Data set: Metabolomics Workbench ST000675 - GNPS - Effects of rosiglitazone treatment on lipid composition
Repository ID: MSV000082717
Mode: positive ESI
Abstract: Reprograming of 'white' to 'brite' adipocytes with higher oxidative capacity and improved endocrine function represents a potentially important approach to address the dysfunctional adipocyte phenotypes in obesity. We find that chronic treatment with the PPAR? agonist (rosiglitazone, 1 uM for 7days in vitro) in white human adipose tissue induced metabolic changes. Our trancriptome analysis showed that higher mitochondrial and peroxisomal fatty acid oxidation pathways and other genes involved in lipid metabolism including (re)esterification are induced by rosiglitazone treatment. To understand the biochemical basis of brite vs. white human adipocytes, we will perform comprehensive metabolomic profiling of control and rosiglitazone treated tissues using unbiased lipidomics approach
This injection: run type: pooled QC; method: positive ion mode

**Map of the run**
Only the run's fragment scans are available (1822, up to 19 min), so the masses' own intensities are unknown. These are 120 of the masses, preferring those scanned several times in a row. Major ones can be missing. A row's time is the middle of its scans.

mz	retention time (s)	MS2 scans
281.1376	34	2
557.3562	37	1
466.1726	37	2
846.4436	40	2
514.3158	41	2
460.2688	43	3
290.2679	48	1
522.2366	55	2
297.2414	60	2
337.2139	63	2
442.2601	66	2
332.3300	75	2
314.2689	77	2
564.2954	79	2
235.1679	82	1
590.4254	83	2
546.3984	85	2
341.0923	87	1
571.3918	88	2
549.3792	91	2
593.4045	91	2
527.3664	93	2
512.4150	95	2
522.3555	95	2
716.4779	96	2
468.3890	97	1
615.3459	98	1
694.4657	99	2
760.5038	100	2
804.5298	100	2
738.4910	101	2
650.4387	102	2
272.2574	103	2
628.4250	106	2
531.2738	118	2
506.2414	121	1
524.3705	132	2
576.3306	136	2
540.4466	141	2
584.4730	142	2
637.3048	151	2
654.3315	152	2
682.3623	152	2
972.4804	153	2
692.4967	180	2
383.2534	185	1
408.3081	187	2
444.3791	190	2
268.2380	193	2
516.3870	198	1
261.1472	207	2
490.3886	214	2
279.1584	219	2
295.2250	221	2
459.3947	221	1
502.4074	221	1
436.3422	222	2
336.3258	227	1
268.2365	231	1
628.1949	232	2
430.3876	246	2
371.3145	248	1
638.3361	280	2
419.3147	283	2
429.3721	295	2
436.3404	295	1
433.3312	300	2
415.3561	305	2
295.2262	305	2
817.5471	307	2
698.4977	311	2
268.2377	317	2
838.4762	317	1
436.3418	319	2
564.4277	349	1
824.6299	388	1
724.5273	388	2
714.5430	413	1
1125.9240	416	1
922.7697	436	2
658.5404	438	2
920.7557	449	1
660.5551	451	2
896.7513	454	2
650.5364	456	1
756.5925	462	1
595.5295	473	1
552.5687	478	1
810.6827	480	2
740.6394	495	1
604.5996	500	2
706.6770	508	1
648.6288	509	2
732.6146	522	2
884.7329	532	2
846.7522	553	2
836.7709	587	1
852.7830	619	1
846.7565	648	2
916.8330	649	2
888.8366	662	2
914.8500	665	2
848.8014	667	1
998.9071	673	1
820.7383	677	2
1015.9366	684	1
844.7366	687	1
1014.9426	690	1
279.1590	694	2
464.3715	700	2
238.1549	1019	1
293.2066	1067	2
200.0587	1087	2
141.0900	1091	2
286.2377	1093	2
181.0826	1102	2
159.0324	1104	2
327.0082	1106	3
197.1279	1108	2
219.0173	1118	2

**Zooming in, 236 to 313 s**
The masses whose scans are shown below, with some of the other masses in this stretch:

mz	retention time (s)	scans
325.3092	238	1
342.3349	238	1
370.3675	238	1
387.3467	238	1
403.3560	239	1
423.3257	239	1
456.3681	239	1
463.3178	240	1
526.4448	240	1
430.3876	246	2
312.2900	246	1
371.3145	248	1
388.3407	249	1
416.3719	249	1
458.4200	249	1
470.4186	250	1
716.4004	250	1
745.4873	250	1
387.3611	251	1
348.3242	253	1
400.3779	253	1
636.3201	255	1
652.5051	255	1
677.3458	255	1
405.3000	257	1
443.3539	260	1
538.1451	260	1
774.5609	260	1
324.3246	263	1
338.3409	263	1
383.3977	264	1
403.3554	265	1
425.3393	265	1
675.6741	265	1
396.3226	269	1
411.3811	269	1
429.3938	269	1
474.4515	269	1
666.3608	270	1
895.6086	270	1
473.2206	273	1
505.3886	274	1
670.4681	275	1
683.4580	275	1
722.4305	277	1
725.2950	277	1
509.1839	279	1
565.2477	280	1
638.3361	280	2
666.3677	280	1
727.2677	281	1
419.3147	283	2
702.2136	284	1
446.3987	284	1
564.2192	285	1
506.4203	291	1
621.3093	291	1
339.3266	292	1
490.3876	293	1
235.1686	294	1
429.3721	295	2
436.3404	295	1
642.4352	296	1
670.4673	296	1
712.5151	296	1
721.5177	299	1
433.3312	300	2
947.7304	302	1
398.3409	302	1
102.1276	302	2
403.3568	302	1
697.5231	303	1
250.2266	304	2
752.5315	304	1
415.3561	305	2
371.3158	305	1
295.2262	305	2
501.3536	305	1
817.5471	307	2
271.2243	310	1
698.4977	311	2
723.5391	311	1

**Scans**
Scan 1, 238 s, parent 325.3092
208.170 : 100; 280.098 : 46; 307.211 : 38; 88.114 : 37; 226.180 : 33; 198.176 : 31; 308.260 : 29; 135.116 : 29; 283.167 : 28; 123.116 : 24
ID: Best ion formula, uncertain: C21H41O2+. This ion alone may not settle the call.

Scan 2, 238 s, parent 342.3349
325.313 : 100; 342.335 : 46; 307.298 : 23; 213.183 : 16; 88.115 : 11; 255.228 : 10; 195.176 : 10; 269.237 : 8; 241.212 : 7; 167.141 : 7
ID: Best ion formula, uncertain: C21H44NO2+.
Peaks:
m/z 342.335 precursor
m/z 325.313 C21H41O2+ loss of NH3
m/z 307.298 C21H39O+ loss of H2O + NH3

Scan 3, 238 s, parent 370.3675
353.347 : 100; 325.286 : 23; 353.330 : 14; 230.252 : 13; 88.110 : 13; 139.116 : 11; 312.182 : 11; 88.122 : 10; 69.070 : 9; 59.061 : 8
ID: Low-mass fragments fit 69.070 C5H9+, 59.061 C2H7N2+.

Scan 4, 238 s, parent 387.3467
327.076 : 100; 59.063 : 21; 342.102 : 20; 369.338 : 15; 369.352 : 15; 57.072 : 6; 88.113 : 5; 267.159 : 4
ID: C23H47O4+; most likely C23H46O4 as [M+H]+. No structure assigned. Some main peaks are unassigned, so the spectrum may be mixed.

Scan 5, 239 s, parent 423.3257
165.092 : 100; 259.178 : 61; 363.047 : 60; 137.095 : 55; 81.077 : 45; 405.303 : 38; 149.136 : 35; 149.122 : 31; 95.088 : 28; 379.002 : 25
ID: Best ion formula, uncertain: C29H43O2+.

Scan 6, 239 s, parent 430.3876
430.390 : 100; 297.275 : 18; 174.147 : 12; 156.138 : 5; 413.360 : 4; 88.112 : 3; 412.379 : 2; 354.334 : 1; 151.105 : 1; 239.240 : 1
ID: The ion is C25H52NO4+. A better scan would help confirm this.

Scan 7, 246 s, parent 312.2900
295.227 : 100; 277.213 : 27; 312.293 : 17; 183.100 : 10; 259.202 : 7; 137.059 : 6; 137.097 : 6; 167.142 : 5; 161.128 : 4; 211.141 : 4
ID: Best ion formula, uncertain: C19H38NO2+. Some main peaks are unassigned, so the spectrum may be mixed.

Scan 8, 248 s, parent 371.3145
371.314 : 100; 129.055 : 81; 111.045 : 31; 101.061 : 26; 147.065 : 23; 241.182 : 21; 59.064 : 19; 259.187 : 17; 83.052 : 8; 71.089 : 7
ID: [M+H]+ of Di(2-ethylhexyl) adipate (C22H42O4); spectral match. CCCCC(CC)COC(=O)CCCCC(=O)OCC(CC)CCCC. Belongs to Fatty Acyls.
Peaks:
m/z 371.314 precursor
m/z 241.182 C14H25O3+ loss of C8H18O
m/z 147.065 C6H11O4+
m/z 129.055 C6H9O3+
m/z 111.045 C6H7O2+
m/z 101.061 C5H9O2+

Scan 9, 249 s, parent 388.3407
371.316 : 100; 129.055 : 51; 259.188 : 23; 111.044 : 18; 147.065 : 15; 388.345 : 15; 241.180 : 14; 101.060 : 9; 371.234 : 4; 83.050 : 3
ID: Elutes with scan 8, and together they fit one molecule, C22H42O4, as [M+H]+ there and [M+NH4]+ here. Likely Di(2-ethylhexyl) adipate, CCCCC(CC)COC(=O)CCCCC(=O)OCC(CC)CCCC (C22H42O4, [M+NH4]+). Likely class: Fatty Acyls.
Peaks:
m/z 388.345 precursor
m/z 371.316 C22H43O4+ loss of NH3
m/z 147.065 C6H11O4+
m/z 129.055 C6H9O3+
m/z 111.044 C6H7O2+
m/z 101.060 C5H9O2+
Ranked candidates for C22H42O4 [M+NH4]+:
Di(2-ethylhexyl) adipate, CCCCC(CC)COC(=O)CCCCC(=O)OCC(CC)CCCC, p=0.85
Dioctyl adipate, CCCCCCCCOC(=O)CCCCC(=O)OCCCCCCCC, p=0.07
none of these, p=0.08

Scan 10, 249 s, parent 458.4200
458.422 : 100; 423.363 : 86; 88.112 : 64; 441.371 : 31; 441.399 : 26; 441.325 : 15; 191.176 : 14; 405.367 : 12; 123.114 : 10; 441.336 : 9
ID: Low-mass fragments fit 88.112 C5H14N+.

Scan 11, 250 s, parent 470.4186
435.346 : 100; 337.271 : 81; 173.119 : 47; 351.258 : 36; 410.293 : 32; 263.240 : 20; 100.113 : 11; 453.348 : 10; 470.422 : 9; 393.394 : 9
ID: Best ion formula, uncertain: C28H56NO4+. A better scan would help confirm this. Some main peaks are unassigned, so the spectrum may be mixed.

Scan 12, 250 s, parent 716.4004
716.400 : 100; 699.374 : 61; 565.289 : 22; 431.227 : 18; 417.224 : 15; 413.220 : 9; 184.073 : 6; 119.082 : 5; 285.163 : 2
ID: Mass differences fit NH3 to 699.374.

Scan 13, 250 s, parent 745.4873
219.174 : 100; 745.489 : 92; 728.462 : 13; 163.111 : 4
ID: Tentatively CC(C)(C)c1cc(Cn2c(=O)n(Cc3cc(C(C)(C)C)c(O)c(C(C)(C)C)c3)c(=O)n(Cc3cc(C(C)(C)C)c(O)c(C(C)(C)C)c3)c2=O)ccc1O (C44H61N3O6, [M+NH4]+). Likely class: Benzene and substituted derivatives.
Peaks:
m/z 745.489 precursor
m/z 728.462 C44H62N3O6+ loss of NH3
m/z 219.174 C15H23O+
Ranked candidates for C44H61N3O6 [M+NH4]+:
CC(C)(C)c1cc(Cn2c(=O)n(Cc3cc(C(C)(C)C)c(O)c(C(C)(C)C)c3)c(=O)n(Cc3cc(C(C)(C)C)c(O)c(C(C)(C)C)c3)c2=O)ccc1O, p=0.67
none of these, p=0.33

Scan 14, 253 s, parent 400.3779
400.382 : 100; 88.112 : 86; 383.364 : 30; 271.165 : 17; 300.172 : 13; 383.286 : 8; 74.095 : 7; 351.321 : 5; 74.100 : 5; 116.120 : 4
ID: Best ion formula, uncertain: C24H50NO3+.
Peaks:
m/z 400.382 precursor
m/z 88.112 C5H14N+
Ranked candidates for C24H46O3 [M+NH4]+:
6-hydroxyhexyl (Z)-octadec-9-enoate, CCCCCCCCC=CCCCCCCCC(=O)OCCCCCCO, p=0.17
docos-13-enyl 2-hydroxyacetate, CCCCCCCCC=CCCCCCCCCCCCCOC(=O)CO, p=0.08
none of these, p=0.75

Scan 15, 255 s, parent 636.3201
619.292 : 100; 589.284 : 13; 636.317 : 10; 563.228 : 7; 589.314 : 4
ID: Mass differences fit NH3 to 619.292.

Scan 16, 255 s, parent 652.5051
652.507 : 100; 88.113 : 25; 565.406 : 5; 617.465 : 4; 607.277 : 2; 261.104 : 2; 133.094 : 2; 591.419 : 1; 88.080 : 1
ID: Low-mass fragments fit 88.113 C5H14N+. Formula candidates: C38H71NO5P+, score 0.13.

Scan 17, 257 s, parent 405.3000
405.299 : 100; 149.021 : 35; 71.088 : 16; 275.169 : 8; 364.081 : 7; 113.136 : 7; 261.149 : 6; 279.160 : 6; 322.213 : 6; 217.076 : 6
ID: C25H41O4+; most likely C25H40O4 as [M+H]+. No structure assigned.

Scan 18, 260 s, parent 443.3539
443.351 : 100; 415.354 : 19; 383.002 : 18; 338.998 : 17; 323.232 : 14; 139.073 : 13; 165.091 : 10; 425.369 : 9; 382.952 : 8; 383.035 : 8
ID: Unassigned.

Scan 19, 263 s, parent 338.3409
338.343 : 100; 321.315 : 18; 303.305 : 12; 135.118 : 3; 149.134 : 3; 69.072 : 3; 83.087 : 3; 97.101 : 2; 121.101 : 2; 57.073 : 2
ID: The ion is C22H44NO+. Likely class: Fatty Acyls.
Peaks:
m/z 338.343 precursor
m/z 321.315 C22H41O+ loss of NH3
m/z 303.305 C22H39+ loss of H2O + NH3
m/z 149.134 C11H17+
m/z 135.118 C10H15+
m/z 121.101 C9H13+
m/z 97.101 C7H13+
m/z 83.087 C6H11+

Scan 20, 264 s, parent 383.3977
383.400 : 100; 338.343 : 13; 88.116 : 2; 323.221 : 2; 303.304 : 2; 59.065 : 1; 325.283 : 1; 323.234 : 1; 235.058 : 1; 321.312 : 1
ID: Best ion formula, uncertain: C24H51N2O+. Likely class: Fatty Acyls.
Peaks:
m/z 383.400 precursor
m/z 338.343 C22H44NO+ loss of C2H7N
Ranked candidates for C24H50N2O [M+H]+:
N-[4-(dimethylamino)butyl]octadecanamide, CCCCCCCCCCCCCCCCCC(=O)NCCCCN(C)C, p=0.11
N-[3-(dimethylamino)propyl]nonadecanamide, CCCCCCCCCCCCCCCCCCC(=O)NCCCN(C)C, p=0.06
none of these, p=0.83

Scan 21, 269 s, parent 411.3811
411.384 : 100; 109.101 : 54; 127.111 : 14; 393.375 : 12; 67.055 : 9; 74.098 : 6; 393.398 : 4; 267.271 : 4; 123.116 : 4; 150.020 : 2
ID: The ion is C26H51O3+. Likely class: Fatty Acyls.
Peaks:
m/z 411.384 precursor
m/z 393.375 C26H49O2+ loss of H2O
m/z 267.271 C18H35O+ loss of C8H16O2
m/z 127.111 C8H15O+
m/z 123.116 C9H15+
m/z 109.101 C8H13+
m/z 67.055 C5H7+

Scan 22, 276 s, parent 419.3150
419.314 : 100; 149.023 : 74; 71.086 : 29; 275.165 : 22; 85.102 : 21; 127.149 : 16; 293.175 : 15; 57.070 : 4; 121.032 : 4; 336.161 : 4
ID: Likely Diisononyl phthalate, CC(C)CCCCCCOC(=O)c1ccccc1C(=O)OCCCCCCC(C)C or a close isomer (C26H42O4, [M+H]+). Likely class: Benzene and substituted derivatives.
Peaks:
m/z 419.314 precursor
m/z 293.175 C17H25O4+ loss of C9H18
m/z 275.165 C17H23O3+ loss of C9H20O
m/z 149.023 C8H5O3+
m/z 127.149 C9H19+
m/z 85.102 C6H13+
m/z 71.086 C5H11+
m/z 57.070 C4H9+

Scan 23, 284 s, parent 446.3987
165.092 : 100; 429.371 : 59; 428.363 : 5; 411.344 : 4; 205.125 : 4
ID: Best ion formula, uncertain: C29H52NO2+.
Peaks:
m/z 429.371 C29H49O2+ loss of NH3
m/z 165.092 C10H13O2+

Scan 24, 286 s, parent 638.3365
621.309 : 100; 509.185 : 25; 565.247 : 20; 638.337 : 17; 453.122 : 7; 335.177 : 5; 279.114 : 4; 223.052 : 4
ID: Best ion formula, uncertain: C33H54NO7P2+.
Peaks:
m/z 638.337 precursor
m/z 621.309 C33H51O7P2+ loss of NH3
m/z 565.247 C29H43O7P2+ loss of C4H11N
m/z 509.185 C25H35O7P2+ loss of C8H19N
m/z 453.122 C21H27O7P2+ loss of C12H27N
Ranked candidates for C33H50O7P2 [M+NH4]+:
CC(C)(C)c1ccc(OP2OCC3(CO2)COP(=O)(Oc2ccc(C(C)(C)C)cc2C(C)(C)C)OC3)c(C(C)(C)C)c1, p=0.38
none of these, p=0.62

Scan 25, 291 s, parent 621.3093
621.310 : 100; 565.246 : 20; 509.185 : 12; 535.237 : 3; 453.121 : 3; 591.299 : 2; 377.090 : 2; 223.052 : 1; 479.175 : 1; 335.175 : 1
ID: Best ion formula, uncertain: C33H51O7P2+.
Peaks:
m/z 621.310 precursor
m/z 591.299 C32H49O6P2+ loss of CH2O
m/z 565.246 C29H43O7P2+ loss of C4H8
m/z 535.237 C28H41O6P2+ loss of C5H10O
m/z 509.185 C25H35O7P2+ loss of C8H16
m/z 479.175 C24H33O6P2+ loss of C9H18O
m/z 453.121 C21H27O7P2+ loss of C12H24
m/z 377.090 C15H23O7P2+
Ranked candidates for C33H50O7P2 [M+H]+:
CC(C)(C)c1ccc(OP2OCC3(CO2)COP(=O)(Oc2ccc(C(C)(C)C)cc2C(C)(C)C)OC3)c(C(C)(C)C)c1, p=0.39
none of these, p=0.61

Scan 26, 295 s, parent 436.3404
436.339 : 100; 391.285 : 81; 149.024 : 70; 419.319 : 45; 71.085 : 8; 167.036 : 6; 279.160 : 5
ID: C26H46NO4+; most likely C26H42O4 as [M+NH4]+. No structure assigned. Likely class: Benzene and substituted derivatives. A better scan would help confirm this.
Peaks:
m/z 436.339 precursor
m/z 419.319 C26H43O4+ loss of NH3
m/z 391.285 C24H39O4+ loss of C2H7N
m/z 279.160 C16H23O4+ loss of C10H23N
m/z 149.024 C8H5O3+
m/z 71.085 C5H11+

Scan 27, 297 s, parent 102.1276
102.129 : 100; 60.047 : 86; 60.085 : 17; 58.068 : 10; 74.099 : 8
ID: Best ion formula, uncertain: C6H16N+.

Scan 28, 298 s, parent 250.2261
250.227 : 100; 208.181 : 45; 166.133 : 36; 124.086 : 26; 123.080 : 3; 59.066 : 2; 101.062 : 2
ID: C15H28N3+; most likely C15H27N3 as [M+H]+. No structure assigned.
Peaks:
m/z 250.227 precursor
m/z 208.181 C12H22N3+ loss of C3H6
m/z 166.133 C9H16N3+ loss of C6H12
m/z 124.086 C6H10N3+ loss of C9H18

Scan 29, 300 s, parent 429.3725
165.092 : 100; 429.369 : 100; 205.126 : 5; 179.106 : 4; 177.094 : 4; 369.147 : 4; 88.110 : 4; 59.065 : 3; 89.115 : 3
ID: Best ion formula, uncertain: C29H49O2+. A better scan would help confirm this.
Peaks:
m/z 429.369 precursor
m/z 179.106 C11H15O2+
m/z 165.092 C10H13O2+

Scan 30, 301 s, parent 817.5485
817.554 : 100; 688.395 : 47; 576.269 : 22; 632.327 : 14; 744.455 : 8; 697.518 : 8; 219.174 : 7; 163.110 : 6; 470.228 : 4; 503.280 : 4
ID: Best ion formula, uncertain: C48H73N4O7+. A better scan would help confirm this.
Peaks:
m/z 817.554 precursor
m/z 744.455 C44H62N3O7+ loss of C4H11N
m/z 688.395 C40H54N3O7+ loss of C8H19N
m/z 576.269 C32H38N3O7+
m/z 503.280 C32H39O5+
m/z 470.228 C25H32N3O6+
m/z 219.174 C15H23O+

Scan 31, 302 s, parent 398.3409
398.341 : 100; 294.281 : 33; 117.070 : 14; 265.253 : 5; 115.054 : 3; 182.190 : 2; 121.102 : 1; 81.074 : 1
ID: C27H44NO+; most likely C27H43NO as [M+H]+. No structure assigned.
Peaks:
m/z 398.341 precursor
m/z 294.281 C19H36NO+ loss of C8H8
m/z 265.253 C18H33O+ loss of C9H11N
m/z 182.190 C12H24N+
m/z 117.070 C9H9+
m/z 115.054 C9H7+
Ranked candidates for C27H43NO [M+H]+:
N-[(4-ethenylphenyl)methyl]octadec-9-enamide, C=Cc1ccc(CNC(=O)CCCCCCCC=CCCCCCCCC)cc1, p=0.13
CCCCCCCCC=CCCCCCCCC(=O)NCC=Cc1ccccc1 (in silico), p=0.03
none of these, p=0.84

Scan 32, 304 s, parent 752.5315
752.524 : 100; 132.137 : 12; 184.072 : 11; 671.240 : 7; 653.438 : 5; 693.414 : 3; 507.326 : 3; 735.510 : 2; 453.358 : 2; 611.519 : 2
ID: Mass differences fit NH3 to 735.510. Low-mass fragments fit 132.137 C7H18NO+.

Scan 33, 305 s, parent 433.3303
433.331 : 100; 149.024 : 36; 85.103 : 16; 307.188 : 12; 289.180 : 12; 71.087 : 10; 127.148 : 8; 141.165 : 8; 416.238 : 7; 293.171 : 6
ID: C27H45O4+; most likely C27H44O4 as [M+H]+. No structure assigned. Likely class: Benzene and substituted derivatives. A better scan would help confirm this.
Peaks:
m/z 433.331 precursor
m/z 289.180 C18H25O3+ loss of C9H20O
m/z 149.024 C8H5O3+
m/z 141.165 C10H21+
m/z 127.148 C9H19+
m/z 71.087 C5H11+
Ranked candidates for C27H44O4 [M+H]+:
2-O-decyl 1-O-nonyl benzene-1,2-dicarboxylate, CCCCCCCCCCOC(=O)c1ccccc1C(=O)OCCCCCCCCC, p=0.13
none of these, p=0.87

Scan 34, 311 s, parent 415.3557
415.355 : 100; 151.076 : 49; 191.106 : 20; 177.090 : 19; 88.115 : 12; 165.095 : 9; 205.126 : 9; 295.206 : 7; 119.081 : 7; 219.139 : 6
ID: Best ion formula, uncertain: C28H47O2+. A better scan would help confirm this.
Peaks:
m/z 415.355 precursor
m/z 219.139 C14H19O2+ loss of C14H28
m/z 191.106 C12H15O2+
m/z 177.090 C11H13O2+
m/z 151.076 C9H11O2+
Ranked candidates for C28H46O2 [M+H]+:
CC(C)=CCCC(C)CCCC(C)CCCC1(C)CCc2cc(O)c(C)c(C)c2O1, p=0.14
CC(C)=CCCC(C)CCCC(C)CCCC1(C)CCc2c(C)c(O)cc(C)c2O1, p=0.08
none of these, p=0.78

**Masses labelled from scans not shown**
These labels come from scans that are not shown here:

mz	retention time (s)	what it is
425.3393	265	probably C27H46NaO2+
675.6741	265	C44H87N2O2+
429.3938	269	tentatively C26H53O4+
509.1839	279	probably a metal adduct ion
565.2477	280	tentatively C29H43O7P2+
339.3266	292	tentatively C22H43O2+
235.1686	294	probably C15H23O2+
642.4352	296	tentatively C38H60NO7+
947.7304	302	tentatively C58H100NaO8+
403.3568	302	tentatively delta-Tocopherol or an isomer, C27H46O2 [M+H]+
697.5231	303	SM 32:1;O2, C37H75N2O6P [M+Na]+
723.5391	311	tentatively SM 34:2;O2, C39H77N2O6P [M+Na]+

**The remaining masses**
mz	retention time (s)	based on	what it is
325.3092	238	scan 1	tentatively C21H41O2+
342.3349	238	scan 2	tentatively C21H44NO2+
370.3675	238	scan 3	not assigned
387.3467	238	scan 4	probably C23H46O4 [M+H]+ (the spectrum may be mixed)
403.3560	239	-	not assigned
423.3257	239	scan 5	tentatively C29H43O2+
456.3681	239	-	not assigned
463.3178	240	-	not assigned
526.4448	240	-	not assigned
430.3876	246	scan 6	probably C25H52NO4+
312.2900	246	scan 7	tentatively C19H38NO2+ (the spectrum may be mixed)
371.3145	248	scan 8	putatively Di(2-ethylhexyl) adipate, C22H42O4 [M+H]+, usually a lab contaminant
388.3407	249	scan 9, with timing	probably [M+NH4]+ of the molecule that gives 371.3145 (putatively Di(2-ethylhexyl) adipate), usually a lab contaminant
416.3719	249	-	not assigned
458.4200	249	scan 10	not assigned
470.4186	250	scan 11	tentatively C28H56NO4+ (the spectrum may be mixed)
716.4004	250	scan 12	not assigned
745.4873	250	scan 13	tentatively CC(C)(C)c1cc(Cn2c(=O)n(Cc3cc(C(C)(C)C)c(O)c(C(C)(C)C)c3)c(=O)n(Cc3cc(C(C)(C)C)c(O)c(C(C)(C)C)c3)c2=O)ccc1O, C44H61N3O6 [M+NH4]+, usually a lab contaminant
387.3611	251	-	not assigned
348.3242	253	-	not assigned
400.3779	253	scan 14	tentatively C24H50NO3+
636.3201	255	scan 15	not assigned
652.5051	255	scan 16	not assigned
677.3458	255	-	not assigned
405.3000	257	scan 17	probably C25H40O4 [M+H]+
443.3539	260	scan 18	not assigned
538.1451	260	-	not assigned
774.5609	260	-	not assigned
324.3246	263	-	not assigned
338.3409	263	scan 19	C22H44NO+
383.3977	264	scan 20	tentatively C24H51N2O+
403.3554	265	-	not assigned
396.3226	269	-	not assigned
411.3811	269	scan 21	C26H51O3+
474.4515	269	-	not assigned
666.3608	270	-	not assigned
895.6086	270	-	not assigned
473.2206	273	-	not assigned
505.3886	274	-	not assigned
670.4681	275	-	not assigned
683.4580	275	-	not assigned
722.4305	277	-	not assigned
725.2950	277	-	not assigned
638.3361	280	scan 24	tentatively C33H54NO7P2+
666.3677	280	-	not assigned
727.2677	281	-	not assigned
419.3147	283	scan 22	likely Diisononyl phthalate or an isomer, C26H42O4 [M+H]+, usually a lab contaminant
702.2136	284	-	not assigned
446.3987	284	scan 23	tentatively C29H52NO2+
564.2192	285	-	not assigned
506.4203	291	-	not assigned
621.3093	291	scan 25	tentatively C33H51O7P2+
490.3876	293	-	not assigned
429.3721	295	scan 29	tentatively C29H49O2+
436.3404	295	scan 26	probably C26H42O4 [M+NH4]+
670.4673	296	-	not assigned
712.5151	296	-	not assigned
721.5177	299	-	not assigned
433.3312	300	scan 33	probably C27H44O4 [M+H]+
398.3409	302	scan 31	probably C27H43NO [M+H]+
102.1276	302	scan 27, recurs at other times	tentatively C6H16N+ (perhaps background, or a peak's tail)
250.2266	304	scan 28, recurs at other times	probably C15H27N3 [M+H]+ (perhaps background, or a peak's tail)
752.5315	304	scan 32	not assigned
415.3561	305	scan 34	tentatively C28H47O2+
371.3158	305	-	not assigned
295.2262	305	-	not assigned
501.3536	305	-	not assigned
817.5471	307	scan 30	tentatively C48H73N4O7+
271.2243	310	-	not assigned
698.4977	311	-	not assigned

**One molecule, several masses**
- At 248 s, 2 masses probably come from one molecule, putatively Di(2-ethylhexyl) adipate (C22H42O4), usually a lab contaminant: 371.3145 [M+H]+ and 388.3407 [M+NH4]+.